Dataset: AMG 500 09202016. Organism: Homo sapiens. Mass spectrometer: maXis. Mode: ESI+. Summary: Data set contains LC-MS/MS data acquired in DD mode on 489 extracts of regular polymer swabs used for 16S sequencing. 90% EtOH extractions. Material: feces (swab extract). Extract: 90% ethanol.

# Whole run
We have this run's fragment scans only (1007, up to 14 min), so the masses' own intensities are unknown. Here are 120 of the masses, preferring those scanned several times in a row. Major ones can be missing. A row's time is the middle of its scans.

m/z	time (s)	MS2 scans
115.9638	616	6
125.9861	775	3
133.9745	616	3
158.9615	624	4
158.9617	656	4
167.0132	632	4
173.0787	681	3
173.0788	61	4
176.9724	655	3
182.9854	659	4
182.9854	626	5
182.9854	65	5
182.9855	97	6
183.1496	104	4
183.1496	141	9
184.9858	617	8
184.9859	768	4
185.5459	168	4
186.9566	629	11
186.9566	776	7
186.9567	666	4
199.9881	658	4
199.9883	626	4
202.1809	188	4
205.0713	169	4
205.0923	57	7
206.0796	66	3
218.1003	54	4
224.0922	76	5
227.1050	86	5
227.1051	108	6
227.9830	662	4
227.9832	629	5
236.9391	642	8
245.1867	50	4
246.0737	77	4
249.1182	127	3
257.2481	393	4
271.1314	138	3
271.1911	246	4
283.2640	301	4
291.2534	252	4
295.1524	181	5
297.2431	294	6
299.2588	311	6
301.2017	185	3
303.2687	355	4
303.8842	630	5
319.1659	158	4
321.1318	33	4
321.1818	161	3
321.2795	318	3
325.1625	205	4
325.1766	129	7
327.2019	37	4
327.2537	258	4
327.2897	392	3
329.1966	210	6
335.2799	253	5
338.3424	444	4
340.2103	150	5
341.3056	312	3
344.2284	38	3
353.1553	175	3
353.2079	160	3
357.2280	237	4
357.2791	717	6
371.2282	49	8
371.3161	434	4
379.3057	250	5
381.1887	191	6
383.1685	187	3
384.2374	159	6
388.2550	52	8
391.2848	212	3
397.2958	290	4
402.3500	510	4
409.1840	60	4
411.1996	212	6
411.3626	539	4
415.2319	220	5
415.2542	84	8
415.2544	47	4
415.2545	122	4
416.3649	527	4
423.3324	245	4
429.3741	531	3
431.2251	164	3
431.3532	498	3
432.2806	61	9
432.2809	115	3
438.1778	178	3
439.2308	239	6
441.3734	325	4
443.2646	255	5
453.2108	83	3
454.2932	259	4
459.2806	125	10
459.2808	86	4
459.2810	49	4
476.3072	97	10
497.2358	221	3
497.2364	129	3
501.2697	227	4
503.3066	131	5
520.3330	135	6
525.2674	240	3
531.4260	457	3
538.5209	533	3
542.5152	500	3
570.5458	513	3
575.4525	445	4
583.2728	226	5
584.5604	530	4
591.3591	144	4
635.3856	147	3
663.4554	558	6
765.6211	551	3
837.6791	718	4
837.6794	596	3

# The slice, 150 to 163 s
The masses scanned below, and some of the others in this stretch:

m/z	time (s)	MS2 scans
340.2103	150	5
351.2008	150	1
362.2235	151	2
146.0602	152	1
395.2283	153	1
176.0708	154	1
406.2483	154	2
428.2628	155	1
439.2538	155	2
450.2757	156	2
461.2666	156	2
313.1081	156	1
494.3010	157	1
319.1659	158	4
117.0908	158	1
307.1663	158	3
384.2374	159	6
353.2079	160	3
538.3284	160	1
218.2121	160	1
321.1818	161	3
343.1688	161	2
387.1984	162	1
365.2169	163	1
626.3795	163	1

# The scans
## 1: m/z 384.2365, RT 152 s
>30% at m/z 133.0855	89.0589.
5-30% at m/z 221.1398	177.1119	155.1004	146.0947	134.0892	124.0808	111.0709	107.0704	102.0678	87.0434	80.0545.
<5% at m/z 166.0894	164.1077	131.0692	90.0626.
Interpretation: Tentative composition C20H34NO6+. A better scan would help confirm this.
Peaks: 87.0434 C4H7O2+; 89.0589 C4H9O2+; 107.0704 C4H11O3+; 131.0692 C6H11O3+; 133.0855 C6H13O3+; 164.1077 C10H14NO+; 177.1119 C8H17O4+

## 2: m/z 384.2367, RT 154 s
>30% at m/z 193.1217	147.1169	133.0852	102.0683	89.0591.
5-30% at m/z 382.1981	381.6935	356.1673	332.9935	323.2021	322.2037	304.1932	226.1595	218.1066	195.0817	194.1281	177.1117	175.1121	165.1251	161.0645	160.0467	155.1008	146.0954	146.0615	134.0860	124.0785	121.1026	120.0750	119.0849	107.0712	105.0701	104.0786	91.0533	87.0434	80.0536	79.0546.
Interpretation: Tentative composition C20H34NO6+.
Peaks: 79.0546 C6H7+; 87.0434 C4H7O2+; 89.0591 C4H9O2+; 91.0533 C7H7+; 105.0701 C8H9+; 119.0849 C9H11+; 133.0852 C6H13O3+; 146.0954 C10H12N+; 147.1169 C11H15+; 175.1121 C12H15O+; 177.1117 C8H17O4+; 193.1217 C12H17O2+

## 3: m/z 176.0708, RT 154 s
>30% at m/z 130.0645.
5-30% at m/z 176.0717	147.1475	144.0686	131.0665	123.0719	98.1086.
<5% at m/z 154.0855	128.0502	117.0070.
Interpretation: Ion C10H10NO2+, likely [M+H]+ of C10H9NO2; structure open.
Peaks: 128.0502 C9H6N+ (loss of CH4O2); 130.0645 C9H8N+ (loss of CH2O2); 176.0717 C10H10NO2+ precursor

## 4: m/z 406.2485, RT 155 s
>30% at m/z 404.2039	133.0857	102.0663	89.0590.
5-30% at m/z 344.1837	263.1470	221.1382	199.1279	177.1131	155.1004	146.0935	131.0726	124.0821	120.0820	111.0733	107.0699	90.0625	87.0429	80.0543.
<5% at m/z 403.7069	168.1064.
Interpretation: Low-mass fragments fit 107.0699 C4H11O3+, 89.0590 C4H9O2+, 87.0429 C4H7O2+. Commonly read as 89.0590 (polyethylene glycol unit), though other structures fit. No formula scored well. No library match.

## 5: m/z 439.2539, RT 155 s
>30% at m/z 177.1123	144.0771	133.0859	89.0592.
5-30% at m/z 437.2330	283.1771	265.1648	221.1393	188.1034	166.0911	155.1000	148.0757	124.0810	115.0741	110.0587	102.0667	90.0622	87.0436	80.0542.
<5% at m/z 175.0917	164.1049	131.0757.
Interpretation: Low-mass fragments fit 89.0592 C4H9O2+, 87.0436 C4H7O2+. Commonly read as 89.0592 (polyethylene glycol unit), though other structures fit. No formula scored well. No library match.

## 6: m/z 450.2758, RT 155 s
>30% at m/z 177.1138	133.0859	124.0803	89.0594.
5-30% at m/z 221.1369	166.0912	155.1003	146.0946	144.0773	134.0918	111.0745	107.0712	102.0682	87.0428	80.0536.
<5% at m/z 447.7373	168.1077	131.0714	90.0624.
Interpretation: Low-mass fragments fit 89.0594 C4H9O2+, 87.0428 C4H7O2+. Commonly read as 89.0594 (polyethylene glycol unit), though other structures fit. No formula scored well. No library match.

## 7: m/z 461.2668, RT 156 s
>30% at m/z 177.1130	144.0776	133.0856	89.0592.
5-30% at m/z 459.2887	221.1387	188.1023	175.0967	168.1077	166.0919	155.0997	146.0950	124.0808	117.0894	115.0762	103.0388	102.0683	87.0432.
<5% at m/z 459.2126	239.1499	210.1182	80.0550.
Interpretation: Low-mass fragments fit 115.0762 C6H11O2+, 103.0388 C4H7O3+, 89.0592 C4H9O2+, 87.0432 C4H7O2+. Commonly read as 89.0592 (polyethylene glycol unit), though other structures fit. No formula scored well. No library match.

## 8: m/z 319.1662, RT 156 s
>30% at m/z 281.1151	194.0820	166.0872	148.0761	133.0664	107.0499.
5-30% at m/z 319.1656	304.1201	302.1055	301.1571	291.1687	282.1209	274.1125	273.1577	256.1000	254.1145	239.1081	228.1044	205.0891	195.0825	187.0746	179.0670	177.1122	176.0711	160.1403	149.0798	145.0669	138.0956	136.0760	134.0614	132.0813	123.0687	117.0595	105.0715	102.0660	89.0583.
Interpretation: Tentative composition C17H23N2O4+. A better scan would help confirm this.

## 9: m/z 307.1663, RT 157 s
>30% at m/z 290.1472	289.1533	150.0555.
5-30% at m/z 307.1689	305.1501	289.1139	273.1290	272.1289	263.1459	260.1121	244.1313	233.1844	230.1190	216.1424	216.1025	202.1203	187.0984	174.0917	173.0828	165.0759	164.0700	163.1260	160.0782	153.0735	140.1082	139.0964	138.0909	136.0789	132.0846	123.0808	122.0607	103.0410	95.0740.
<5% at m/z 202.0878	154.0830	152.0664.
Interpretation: Ion C16H23N2O4+, likely [M+H]+ of C16H22N2O4; structure open.
Peaks: 122.0607 C7H8NO+; 123.0808 C8H11O+; 138.0909 C8H12NO+; 150.0555 C8H8NO2+; 164.0700 C9H10NO2+; 174.0917 C11H12NO+; 216.1025 C13H14NO2+ (loss of C3H9NO2); 244.1313 C15H18NO2+ (loss of CH5NO2); 272.1289 C16H18NO3+ (loss of H2O + NH3); 289.1533 C16H21N2O3+ (loss of H2O)

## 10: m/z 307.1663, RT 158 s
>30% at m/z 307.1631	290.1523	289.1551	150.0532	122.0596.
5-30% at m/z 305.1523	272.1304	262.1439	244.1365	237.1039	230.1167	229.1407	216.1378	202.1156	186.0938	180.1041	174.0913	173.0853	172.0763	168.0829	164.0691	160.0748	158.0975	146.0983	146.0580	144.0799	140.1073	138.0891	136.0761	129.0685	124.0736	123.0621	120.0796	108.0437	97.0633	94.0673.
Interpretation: Tentative composition C16H23N2O4+. A better scan would help confirm this.
Peaks: 108.0437 C6H6NO+; 120.0796 C8H10N+; 122.0596 C7H8NO+; 136.0761 C8H10NO+; 140.1073 C8H14NO+; 144.0799 C10H10N+; 160.0748 C10H10NO+; 172.0763 C11H10NO+; 174.0913 C11H12NO+; 216.1378 C14H18NO+ (loss of C2H5NO3); 230.1167 C14H16NO2+ (loss of C2H7NO2); 262.1439 C15H20NO3+ (loss of CH3NO); 289.1551 C16H21N2O3+ (loss of H2O); 307.1631 C16H23N2O4+ precursor

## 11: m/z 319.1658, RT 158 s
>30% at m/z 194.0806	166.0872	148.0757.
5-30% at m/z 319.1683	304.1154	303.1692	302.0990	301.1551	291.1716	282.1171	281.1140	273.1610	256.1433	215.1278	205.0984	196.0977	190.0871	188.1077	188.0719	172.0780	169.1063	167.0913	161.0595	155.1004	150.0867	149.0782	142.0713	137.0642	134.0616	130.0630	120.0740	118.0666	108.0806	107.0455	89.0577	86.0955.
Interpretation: Tentative composition C17H23N2O4+.
Peaks: 86.0955 C5H12N+; 107.0455 C2H7N2O3+; 108.0806 C7H10N+; 148.0757 C9H10NO+; 161.0595 C10H9O2+; 188.1077 C12H14NO+; 190.0871 C11H12NO2+; 194.0806 C10H12NO3+; 196.0977 C10H14NO3+; 215.1278 C11H19O4+; 273.1610 C16H21N2O2+ (loss of CH2O2); 291.1716 C16H23N2O3+ (loss of CO); 301.1551 C17H21N2O3+ (loss of H2O); 319.1683 C17H23N2O4+ precursor
Structure candidates for C17H22N2O4 [M+H]+, most likely first: CCc1c(Cc2[nH]c(C(=O)O)c(C)c2CC)[nH]c(C(=O)O)c1C, p=0.44; none of these, p=0.56

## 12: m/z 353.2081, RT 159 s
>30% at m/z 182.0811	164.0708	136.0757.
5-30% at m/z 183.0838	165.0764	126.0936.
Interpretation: Tentative composition C18H29N2O5+.
Peaks: 136.0757 C8H10NO+; 164.0708 C9H10NO2+; 182.0811 C9H12NO3+

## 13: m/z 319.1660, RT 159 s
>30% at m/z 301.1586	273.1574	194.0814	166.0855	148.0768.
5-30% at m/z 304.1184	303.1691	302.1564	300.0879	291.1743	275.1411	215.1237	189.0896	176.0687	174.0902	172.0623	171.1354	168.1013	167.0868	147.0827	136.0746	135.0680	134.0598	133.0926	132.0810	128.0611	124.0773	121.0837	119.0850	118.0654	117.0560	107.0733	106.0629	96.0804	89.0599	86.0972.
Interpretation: Ion C17H23N2O4+, likely [M+H]+ of C17H22N2O4; structure open.
Peaks: 86.0972 C5H12N+; 96.0804 C6H10N+; 107.0733 C7H9N+•; 118.0654 C8H8N+; 119.0850 C9H11+; 132.0810 C9H10N+; 134.0598 C8H8NO+; 135.0680 C8H9NO+•; 136.0746 C8H10NO+; 166.0855 C9H12NO2+; 168.1013 C9H14NO2+; 174.0902 C11H12NO+; 189.0896 C12H13O2+; 194.0814 C10H12NO3+; 273.1574 C16H21N2O2+ (loss of CH2O2)

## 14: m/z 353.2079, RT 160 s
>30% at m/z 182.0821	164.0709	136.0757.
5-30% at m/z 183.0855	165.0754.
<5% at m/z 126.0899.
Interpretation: Tentative composition C18H29N2O5+. A better scan would help confirm this.

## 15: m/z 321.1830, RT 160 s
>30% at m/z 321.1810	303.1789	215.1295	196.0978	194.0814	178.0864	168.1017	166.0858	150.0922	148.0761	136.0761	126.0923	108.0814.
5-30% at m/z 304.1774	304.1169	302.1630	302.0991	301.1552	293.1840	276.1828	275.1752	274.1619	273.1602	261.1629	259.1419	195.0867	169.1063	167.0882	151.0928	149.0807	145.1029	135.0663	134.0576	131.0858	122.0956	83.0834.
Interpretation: Tentative composition C17H25N2O4+. A better scan would help confirm this.
Peaks: 108.0814 C7H10N+; 122.0956 C8H12N+; 131.0858 C10H11+; 136.0761 C8H10NO+; 148.0761 C9H10NO+; 166.0858 C9H12NO2+; 168.1017 C9H14NO2+; 178.0864 C10H12NO2+; 194.0814 C10H12NO3+; 215.1295 C14H17NO+•; 259.1419 C15H19N2O2+ (loss of C2H6O2); 273.1602 C16H21N2O2+ (loss of CH4O2); 275.1752 C16H23N2O2+ (loss of CH2O2); 293.1840 C16H25N2O3+ (loss of CO); 321.1810 C17H25N2O4+ precursor

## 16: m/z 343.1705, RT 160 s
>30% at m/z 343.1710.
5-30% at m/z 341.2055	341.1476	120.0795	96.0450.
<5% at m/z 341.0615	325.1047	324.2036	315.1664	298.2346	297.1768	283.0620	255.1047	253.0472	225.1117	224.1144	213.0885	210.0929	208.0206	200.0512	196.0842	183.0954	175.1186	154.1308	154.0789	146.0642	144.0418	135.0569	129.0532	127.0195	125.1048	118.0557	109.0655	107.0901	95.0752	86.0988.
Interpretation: Low-mass fragments fit 109.0655 C7H9O+, 96.0450 C5H6NO+. No formula scored well. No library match.

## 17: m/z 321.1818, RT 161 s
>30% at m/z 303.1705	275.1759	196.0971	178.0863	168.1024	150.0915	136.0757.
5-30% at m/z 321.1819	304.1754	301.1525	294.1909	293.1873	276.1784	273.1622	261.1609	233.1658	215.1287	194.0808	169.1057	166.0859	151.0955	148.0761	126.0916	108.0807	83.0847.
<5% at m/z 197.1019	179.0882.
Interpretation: Ion C17H25N2O4+, likely [M+H]+ of C17H24N2O4; structure open.
Peaks: 83.0847 C6H11+; 108.0807 C7H10N+; 126.0916 C7H12NO+; 136.0757 C8H10NO+; 148.0761 C9H10NO+; 150.0915 C9H12NO+; 166.0859 C9H12NO2+; 168.1024 C9H14NO2+; 178.0863 C10H12NO2+; 194.0808 C10H12NO3+; 196.0971 C10H14NO3+; 215.1287 C11H19O4+; 233.1658 C14H21N2O+ (loss of C3H4O3); 261.1609 C15H21N2O2+ (loss of C2H4O2); 275.1759 C16H23N2O2+ (loss of CH2O2); 293.1873 C16H25N2O3+ (loss of CO); 303.1705 C17H23N2O3+ (loss of H2O); 321.1819 C17H25N2O4+ precursor

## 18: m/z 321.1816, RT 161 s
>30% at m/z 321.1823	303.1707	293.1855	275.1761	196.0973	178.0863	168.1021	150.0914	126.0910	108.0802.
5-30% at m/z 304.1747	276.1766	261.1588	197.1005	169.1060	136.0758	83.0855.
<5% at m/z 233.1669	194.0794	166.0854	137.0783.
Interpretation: Ion C17H25N2O4+, likely [M+H]+ of C17H24N2O4; structure open.
Peaks: 83.0855 C6H11+; 108.0802 C7H10N+; 126.0910 C7H12NO+; 136.0758 C8H10NO+; 150.0914 C9H12NO+; 166.0854 C9H12NO2+; 168.1021 C9H14NO2+; 178.0863 C10H12NO2+; 196.0973 C10H14NO3+; 261.1588 C15H21N2O2+ (loss of C2H4O2); 275.1761 C16H23N2O2+ (loss of CH2O2); 293.1855 C16H25N2O3+ (loss of CO); 303.1707 C17H23N2O3+ (loss of H2O); 321.1823 C17H25N2O4+ precursor

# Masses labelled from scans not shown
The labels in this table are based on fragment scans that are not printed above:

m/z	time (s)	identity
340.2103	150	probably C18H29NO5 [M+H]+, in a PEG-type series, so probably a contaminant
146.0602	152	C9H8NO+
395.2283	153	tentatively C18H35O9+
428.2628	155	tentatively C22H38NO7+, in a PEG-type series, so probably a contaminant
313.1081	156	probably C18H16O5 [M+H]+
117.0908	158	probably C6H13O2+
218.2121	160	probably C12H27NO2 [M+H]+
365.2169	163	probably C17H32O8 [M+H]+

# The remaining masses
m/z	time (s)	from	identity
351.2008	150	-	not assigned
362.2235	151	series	likely a PEG-type polymer or detergent, in a series with steps of C2H4O
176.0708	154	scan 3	probably C10H9NO2 [M+H]+
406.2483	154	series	likely a PEG-type polymer or detergent, in a series with steps of C2H4O
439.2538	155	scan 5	not assigned
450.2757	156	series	likely a PEG-type polymer or detergent, in a series with steps of C2H4O
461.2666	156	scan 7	not assigned
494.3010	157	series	likely a PEG-type polymer or detergent, in a series with steps of C2H4O
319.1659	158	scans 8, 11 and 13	probably C17H22N2O4 [M+H]+
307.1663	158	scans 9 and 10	probably C16H22N2O4 [M+H]+
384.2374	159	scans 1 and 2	tentatively C20H34NO6+, in a PEG-type series, so probably a contaminant
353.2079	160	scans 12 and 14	tentatively C18H29N2O5+
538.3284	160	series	likely a PEG-type polymer or detergent, in a series with steps of C2H4O
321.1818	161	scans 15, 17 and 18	probably C17H24N2O4 [M+H]+
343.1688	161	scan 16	not assigned
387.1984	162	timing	probably [M+Na]+ of the molecule that gives 365.2169 (C17H32O8)
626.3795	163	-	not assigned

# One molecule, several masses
- At 163 s, 2 masses probably come from one molecule, C17H32O8: 365.2169 [M+H]+ and 387.1984 [M+Na]+.